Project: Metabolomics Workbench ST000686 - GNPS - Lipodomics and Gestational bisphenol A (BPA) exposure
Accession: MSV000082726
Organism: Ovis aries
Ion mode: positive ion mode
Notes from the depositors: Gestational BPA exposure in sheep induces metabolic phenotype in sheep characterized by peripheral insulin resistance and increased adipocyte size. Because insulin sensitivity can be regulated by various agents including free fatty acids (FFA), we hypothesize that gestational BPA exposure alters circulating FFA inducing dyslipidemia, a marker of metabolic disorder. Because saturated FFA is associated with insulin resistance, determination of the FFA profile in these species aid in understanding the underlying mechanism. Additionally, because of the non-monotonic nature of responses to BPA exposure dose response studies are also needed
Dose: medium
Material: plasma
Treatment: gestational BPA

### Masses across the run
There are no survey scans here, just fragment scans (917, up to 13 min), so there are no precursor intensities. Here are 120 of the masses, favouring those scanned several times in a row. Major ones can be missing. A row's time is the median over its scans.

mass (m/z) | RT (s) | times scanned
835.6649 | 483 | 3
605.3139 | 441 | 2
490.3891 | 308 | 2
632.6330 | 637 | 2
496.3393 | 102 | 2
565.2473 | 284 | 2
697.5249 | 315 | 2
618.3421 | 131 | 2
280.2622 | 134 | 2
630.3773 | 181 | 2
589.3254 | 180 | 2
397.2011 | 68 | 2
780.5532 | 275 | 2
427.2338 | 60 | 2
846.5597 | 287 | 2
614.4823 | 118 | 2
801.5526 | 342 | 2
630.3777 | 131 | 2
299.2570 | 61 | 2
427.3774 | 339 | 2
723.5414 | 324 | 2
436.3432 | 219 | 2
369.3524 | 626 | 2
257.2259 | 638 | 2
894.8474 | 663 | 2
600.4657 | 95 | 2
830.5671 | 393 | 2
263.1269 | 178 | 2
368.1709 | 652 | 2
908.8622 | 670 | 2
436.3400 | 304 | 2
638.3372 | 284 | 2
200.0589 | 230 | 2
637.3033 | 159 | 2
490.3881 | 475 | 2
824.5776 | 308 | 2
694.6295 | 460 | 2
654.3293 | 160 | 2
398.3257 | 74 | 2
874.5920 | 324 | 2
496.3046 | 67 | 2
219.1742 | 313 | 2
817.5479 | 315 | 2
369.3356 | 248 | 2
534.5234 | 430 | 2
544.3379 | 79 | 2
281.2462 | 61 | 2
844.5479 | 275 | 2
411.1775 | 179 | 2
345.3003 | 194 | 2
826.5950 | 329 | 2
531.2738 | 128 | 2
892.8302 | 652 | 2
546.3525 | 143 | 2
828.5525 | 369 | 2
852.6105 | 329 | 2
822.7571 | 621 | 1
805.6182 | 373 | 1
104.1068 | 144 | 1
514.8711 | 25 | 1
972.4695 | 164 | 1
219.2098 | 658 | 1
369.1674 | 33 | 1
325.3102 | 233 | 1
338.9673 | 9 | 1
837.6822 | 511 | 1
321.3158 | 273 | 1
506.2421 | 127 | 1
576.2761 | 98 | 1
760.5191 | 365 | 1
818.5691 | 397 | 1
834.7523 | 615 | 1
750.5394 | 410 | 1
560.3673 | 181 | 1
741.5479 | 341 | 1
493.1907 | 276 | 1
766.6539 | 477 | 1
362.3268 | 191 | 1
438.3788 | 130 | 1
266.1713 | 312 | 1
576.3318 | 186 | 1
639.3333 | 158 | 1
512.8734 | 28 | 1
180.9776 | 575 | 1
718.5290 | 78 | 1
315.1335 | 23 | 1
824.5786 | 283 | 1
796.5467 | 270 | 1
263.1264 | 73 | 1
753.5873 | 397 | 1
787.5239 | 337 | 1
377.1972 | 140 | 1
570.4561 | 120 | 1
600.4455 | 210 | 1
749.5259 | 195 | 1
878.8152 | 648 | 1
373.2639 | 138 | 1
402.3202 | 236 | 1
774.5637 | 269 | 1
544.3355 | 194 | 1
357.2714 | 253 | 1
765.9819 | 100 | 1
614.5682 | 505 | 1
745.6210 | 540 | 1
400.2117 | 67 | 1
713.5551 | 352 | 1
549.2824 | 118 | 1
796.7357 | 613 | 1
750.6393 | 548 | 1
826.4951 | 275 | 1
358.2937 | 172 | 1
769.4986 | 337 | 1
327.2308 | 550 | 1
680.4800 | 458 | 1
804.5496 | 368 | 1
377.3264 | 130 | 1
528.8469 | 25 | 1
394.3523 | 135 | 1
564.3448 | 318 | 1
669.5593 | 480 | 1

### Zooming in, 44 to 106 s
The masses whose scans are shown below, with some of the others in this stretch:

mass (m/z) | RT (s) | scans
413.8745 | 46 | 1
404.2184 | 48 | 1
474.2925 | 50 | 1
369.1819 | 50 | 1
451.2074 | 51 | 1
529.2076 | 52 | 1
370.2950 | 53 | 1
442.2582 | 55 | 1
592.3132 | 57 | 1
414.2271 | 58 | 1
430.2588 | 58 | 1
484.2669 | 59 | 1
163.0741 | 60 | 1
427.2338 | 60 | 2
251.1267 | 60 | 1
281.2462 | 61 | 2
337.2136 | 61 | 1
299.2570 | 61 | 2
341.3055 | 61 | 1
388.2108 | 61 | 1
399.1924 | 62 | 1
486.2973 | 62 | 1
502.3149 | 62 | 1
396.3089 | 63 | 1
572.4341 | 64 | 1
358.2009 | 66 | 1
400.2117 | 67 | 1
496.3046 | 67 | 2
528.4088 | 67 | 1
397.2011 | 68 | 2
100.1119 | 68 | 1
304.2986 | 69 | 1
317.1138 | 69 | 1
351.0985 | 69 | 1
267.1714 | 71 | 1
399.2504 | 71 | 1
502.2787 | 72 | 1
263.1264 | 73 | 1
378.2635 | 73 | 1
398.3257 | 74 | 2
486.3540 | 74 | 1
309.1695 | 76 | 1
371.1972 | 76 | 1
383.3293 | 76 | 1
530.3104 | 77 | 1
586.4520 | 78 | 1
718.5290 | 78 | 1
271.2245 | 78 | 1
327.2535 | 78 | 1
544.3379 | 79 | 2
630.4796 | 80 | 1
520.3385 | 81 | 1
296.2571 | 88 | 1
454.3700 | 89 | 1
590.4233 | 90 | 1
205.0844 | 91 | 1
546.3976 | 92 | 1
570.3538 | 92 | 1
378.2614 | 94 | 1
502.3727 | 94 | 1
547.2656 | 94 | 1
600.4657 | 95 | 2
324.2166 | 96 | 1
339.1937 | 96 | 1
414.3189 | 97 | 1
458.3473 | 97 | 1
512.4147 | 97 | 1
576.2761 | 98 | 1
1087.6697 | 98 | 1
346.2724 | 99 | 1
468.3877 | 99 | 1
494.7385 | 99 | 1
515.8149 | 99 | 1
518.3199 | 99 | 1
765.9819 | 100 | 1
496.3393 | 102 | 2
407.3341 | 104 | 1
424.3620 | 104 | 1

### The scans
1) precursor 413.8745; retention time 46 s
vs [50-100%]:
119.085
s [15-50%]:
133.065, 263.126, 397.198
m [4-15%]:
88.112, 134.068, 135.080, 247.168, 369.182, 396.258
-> Fragments with one fitting formula: 119.085 C9H11+, 88.112 C5H14N+.

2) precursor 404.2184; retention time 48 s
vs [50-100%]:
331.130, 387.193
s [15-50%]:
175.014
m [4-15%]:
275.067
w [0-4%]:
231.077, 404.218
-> Reads as metal adduct ion. Confidence 0.57.

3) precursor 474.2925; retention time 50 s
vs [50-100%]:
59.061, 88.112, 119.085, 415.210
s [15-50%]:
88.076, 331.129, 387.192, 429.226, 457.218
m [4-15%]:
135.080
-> Fragments with one fitting formula: 119.085 C9H11+, 88.112 C5H14N+, 88.076 C4H10NO+.

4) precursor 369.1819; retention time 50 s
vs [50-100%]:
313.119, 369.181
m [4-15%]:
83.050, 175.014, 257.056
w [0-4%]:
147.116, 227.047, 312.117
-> Ion formula probably C21H25N2O4+. Confidence 0.73.
Peaks:
- 83.050 C5H7O+
- 257.056 C13H9N2O4+
- 313.119 C17H17N2O4+ (loss of C4H8)
- 369.181 precursor

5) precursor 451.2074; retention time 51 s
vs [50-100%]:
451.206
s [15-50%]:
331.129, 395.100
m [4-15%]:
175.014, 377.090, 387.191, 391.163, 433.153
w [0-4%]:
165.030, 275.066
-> Ion formula probably C25H32NaO6+. This ion alone may not settle the call.

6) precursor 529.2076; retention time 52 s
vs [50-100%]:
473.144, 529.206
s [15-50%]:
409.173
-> Losses from the precursor: C4H8 to 473.144. Tentative formulas, best first: C29H29N4O6+ 0.18.

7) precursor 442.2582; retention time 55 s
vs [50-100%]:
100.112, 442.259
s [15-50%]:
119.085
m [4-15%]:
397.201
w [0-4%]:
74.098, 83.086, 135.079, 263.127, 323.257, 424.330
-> Losses from the precursor: C2H7N to 397.201. Tentative formulas, best first: C26H36NO5+ 0.70. Assuming C26H36NO5+: fragments: 397.201 C24H29O5+, 263.127 C15H19O4+, 135.079 C9H11O+, 119.085 C9H11+, 83.086 C6H11+.

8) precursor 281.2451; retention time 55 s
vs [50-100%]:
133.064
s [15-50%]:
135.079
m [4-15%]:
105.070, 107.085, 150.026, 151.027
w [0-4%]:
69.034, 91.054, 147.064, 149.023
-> Fragments with one fitting formula: 107.085 C8H11+.

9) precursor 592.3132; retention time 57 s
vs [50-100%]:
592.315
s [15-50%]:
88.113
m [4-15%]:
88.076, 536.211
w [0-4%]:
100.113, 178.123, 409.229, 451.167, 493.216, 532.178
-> Fragments with one fitting formula: 100.113 C6H14N+, 88.113 C5H14N+, 88.076 C4H10NO+.

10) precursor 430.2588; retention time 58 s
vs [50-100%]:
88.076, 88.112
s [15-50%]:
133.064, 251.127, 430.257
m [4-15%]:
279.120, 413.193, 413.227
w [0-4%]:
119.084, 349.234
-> Tentative formulas, best first: C25H36NO5+ 0.66. Assuming C25H36NO5+: fragments: 251.127 C14H19O4+, 133.064 C9H9O+, 88.112 C5H14N+, 88.076 C4H10NO+.

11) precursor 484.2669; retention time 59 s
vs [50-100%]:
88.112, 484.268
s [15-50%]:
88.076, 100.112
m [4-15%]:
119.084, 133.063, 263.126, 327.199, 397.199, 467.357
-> Fragments with one fitting formula: 100.112 C6H14N+, 88.112 C5H14N+, 88.076 C4H10NO+. Tentative formulas, best first: C21H43NO9P+ 0.38.

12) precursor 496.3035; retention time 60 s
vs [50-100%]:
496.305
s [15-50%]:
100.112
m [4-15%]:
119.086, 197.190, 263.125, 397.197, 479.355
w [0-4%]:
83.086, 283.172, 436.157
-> Fragments with one fitting formula: 119.086 C9H11+, 100.112 C6H14N+, 83.086 C6H11+.

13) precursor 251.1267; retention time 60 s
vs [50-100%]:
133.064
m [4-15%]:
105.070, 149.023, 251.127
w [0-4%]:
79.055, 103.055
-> Ion C14H19O4+, likely [M+H]+ of C14H18O4; structure open. Confidence 0.81.
Peaks:
- 105.070 C8H9+
- 133.064 C9H9O+
- 149.023 C8H5O3+
- 251.127 precursor

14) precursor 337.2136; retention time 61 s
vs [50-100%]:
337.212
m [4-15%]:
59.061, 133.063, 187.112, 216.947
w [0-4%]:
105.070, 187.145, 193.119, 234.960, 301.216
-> Ion formula probably C18H34KO3+. This ion alone may not settle the call.

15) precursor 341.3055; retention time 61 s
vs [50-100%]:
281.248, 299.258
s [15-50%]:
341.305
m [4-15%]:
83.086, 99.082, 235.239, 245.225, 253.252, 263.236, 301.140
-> Ion C21H41O3+, likely [M+H]+ of C21H40O3; structure open. Confidence 0.72.
Peaks:
- 83.086 C6H11+
- 245.225 C18H29+
- 253.252 C17H33O+ (loss of C4H8O2)
- 263.236 C18H31O+
- 281.248 C18H33O2+ (loss of C3H8O)
- 299.258 C18H35O3+ (loss of C3H6)
- 341.305 precursor

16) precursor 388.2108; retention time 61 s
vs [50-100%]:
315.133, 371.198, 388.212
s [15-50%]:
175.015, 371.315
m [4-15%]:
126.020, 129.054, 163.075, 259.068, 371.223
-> Unknown.

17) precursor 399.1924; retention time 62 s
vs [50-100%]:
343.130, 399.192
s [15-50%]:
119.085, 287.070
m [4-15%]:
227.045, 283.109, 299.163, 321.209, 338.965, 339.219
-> Losses from the precursor: C4H8 to 343.130. Fragments with one fitting formula: 119.085 C9H11+. Tentative formulas, best first: C22H27N2O5+ 0.13.

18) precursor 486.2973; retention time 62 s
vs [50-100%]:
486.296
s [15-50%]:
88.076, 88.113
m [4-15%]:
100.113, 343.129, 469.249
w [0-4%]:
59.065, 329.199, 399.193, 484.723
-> Fragments with one fitting formula: 88.113 C5H14N+, 88.076 C4H10NO+.

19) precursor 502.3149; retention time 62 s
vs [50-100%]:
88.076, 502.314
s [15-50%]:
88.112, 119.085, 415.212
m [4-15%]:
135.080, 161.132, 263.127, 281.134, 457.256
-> Fragments with one fitting formula: 161.132 C12H17+, 119.085 C9H11+, 88.112 C5H14N+, 88.076 C4H10NO+.

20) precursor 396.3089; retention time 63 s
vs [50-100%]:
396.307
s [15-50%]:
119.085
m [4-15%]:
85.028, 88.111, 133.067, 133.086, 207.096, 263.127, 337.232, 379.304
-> Fragments with one fitting formula: 119.085 C9H11+, 88.111 C5H14N+, 85.028 C4H5O2+.

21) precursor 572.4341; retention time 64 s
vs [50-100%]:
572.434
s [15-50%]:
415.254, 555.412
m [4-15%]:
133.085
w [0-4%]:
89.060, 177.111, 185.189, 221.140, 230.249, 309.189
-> Tentatively CCCCCCCCCCOCCOCCOCCOCCOCCOCCOCCOCCOCCO or a related isomer (C28H58O10, [M+NH4]+). Confidence 0.52. Likely class: Organooxygen compounds.
Peaks:
- 89.060 C4H9O2+
- 133.085 C6H13O3+
- 177.111 C8H17O4+
- 185.189 C12H25O+
- 230.249 C14H32NO+
- 309.189 C14H29O7+
- 415.254 C18H39O10+
- 555.412 C28H59O10+ (loss of NH3)
- 572.434 precursor

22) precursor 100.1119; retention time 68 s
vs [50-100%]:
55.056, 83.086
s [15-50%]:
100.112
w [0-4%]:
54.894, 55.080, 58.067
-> Ion formula probably C6H14N+. This scan alone may not settle the call. Some main peaks are unassigned, so the spectrum may be mixed.

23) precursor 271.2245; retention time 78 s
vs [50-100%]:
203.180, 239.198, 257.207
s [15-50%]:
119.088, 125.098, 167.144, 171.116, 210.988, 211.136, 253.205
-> Losses from the precursor: CH4O to 239.198.

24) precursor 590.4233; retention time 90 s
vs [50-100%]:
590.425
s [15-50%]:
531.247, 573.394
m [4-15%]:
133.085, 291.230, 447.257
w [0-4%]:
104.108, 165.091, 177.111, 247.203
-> Losses from the precursor: NH3 to 573.394. Fragments with one fitting formula: 104.108 C5H14NO+.

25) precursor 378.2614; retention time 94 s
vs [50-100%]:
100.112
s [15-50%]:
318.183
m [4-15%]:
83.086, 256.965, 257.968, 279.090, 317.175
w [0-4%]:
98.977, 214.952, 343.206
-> Fragments with one fitting formula: 100.112 C6H14N+, 83.086 C6H11+. Tentative formulas, best first: C22H36NO4+ 0.20.

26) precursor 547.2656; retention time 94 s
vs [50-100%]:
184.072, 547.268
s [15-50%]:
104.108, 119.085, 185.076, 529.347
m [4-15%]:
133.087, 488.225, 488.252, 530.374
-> Fragments with one fitting formula: 119.085 C9H11+, 104.108 C5H14NO+. Commonly read as 104.108 (choline), though other structures fit.

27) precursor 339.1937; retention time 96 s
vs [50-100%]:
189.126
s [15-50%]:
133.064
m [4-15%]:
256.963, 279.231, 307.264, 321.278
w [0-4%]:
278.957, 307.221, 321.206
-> Tentative formulas, best first: C22H27O3+ 0.27.

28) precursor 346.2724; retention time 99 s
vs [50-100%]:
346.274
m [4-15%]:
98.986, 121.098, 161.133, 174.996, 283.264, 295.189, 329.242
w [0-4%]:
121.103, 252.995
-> Ion formula probably C22H36NO2+. This scan alone may not settle the call.

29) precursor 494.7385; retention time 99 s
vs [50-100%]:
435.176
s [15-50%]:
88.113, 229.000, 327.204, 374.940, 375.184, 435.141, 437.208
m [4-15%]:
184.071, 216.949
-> Fragments with one fitting formula: 88.113 C5H14N+.

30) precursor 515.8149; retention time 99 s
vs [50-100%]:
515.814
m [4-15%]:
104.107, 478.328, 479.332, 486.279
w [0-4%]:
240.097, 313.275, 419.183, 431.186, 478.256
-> Fragments with one fitting formula: 104.107 C5H14NO+. Commonly read as 104.107 (choline), though other structures fit.

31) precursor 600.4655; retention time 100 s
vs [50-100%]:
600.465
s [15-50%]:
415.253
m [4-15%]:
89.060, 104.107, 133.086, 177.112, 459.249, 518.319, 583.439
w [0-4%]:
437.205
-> Tentatively Polidocanol, CCCCCCCCCCCCOCCOCCOCCOCCOCCOCCOCCOCCOCCO or a related isomer (C30H62O10, [M+NH4]+). Confidence 0.66.
Peaks:
- 89.060 C4H9O2+
- 133.086 C6H13O3+
- 177.112 C8H17O4+
- 415.253 C18H39O10+
- 583.439 C30H63O10+ (loss of NH3)
- 600.465 precursor

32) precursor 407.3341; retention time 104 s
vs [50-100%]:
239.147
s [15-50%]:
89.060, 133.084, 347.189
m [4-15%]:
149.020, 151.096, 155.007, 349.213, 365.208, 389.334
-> Fragments with one fitting formula: 89.060 C4H9O2+. Commonly read as 89.060 (polyethylene glycol unit), though other structures fit. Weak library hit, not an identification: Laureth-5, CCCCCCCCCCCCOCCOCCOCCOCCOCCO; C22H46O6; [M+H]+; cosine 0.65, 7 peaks.

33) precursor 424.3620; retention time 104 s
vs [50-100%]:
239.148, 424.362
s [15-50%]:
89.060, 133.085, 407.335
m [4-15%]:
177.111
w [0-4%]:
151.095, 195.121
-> [M+NH4]+ of C22H46O6; probably Laureth-5, CCCCCCCCCCCCOCCOCCOCCOCCOCCO or a near isomer. Confidence 0.78.
Peaks:
- 239.148 C10H23O6+
- 407.335 C22H47O6+ (loss of NH3)
- 424.362 precursor

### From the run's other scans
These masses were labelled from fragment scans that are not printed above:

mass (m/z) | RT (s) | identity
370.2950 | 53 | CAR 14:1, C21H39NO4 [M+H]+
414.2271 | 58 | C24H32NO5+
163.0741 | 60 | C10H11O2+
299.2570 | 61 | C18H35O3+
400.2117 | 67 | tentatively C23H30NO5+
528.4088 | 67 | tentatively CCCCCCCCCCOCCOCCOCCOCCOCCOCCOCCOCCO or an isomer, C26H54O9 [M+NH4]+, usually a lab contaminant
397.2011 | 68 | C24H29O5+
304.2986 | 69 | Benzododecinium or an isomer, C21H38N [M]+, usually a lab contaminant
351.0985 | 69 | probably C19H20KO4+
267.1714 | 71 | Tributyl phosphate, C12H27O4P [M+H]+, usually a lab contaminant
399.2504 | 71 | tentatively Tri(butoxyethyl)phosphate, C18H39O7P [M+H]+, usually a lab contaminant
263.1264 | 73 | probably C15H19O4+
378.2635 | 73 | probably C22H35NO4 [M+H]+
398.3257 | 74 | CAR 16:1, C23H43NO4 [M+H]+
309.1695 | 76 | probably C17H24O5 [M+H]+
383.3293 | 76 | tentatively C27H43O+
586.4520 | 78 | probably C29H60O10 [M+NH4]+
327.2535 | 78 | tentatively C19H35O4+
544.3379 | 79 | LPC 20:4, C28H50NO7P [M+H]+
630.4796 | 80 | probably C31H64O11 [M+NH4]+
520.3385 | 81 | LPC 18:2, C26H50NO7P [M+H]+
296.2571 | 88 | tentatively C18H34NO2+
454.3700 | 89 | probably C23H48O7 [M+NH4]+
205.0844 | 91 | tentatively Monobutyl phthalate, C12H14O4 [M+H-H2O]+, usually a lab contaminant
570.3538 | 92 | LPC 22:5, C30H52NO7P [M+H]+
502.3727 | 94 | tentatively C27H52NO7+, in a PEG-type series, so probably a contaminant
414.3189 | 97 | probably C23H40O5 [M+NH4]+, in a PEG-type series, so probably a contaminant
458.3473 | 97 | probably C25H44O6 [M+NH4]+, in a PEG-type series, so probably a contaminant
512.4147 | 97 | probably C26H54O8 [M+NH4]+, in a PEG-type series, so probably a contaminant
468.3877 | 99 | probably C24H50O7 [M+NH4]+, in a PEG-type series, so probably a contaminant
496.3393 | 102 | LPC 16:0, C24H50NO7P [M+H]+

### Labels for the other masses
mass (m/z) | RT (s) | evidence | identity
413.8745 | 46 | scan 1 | no label
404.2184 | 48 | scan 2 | probably a metal adduct ion
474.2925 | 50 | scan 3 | no label
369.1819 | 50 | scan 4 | tentatively C21H25N2O4+
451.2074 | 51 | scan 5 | tentatively C25H32NaO6+
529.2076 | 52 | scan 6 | no label
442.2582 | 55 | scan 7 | no label
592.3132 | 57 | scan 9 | no label
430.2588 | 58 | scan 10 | no label
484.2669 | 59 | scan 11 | no label
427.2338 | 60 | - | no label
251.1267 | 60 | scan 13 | probably C14H18O4 [M+H]+
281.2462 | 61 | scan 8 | no label
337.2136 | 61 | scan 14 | tentatively C18H34KO3+
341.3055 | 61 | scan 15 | probably C21H40O3 [M+H]+
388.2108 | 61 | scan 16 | no label
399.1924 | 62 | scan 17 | no label
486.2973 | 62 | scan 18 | no label
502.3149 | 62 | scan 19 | no label
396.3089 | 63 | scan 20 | no label
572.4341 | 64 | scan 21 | tentatively CCCCCCCCCCOCCOCCOCCOCCOCCOCCOCCOCCOCCO or an isomer, C28H58O10 [M+NH4]+, usually a lab contaminant
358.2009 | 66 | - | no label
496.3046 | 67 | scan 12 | no label
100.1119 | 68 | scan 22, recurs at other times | tentatively C6H14N+ (the spectrum may be mixed) (perhaps background, or a peak's tail)
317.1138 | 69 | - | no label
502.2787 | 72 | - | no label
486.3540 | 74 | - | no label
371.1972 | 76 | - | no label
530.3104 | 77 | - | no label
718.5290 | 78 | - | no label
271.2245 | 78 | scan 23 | no label
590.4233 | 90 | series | likely a PEG-type polymer or detergent, in a series 44.026 Da apart in neutral mass
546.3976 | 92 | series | likely a PEG-type polymer or detergent, in a series 44.026 Da apart in neutral mass
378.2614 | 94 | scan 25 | no label
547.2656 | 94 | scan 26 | no label
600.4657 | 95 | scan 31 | tentatively Polidocanol or an isomer, C30H62O10 [M+NH4]+, usually a lab contaminant
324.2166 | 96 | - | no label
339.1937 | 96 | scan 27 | no label
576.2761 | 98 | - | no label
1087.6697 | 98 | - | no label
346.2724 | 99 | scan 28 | tentatively C22H36NO2+
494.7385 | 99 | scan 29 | no label
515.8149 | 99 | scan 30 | no label
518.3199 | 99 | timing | probably [M+Na]+ of the molecule that gives 496.3393 (LPC 16:0)
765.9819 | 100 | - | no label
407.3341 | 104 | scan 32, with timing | probably [M+H]+ of the molecule that gives 424.3620 (likely Laureth-5 or an isomer), usually a lab contaminant
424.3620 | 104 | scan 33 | likely Laureth-5 or an isomer, C22H46O6 [M+NH4]+, usually a lab contaminant

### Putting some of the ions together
- At 102 s, 2 masses probably come from one molecule, LPC 16:0 (C24H50NO7P): 496.3393 [M+H]+ and 518.3199 [M+Na]+.
- At 104 s, 2 masses probably come from one molecule, likely Laureth-5 or an isomer (C22H46O6), usually a lab contaminant: 424.3620 [M+NH4]+ and 407.3341 [M+H]+.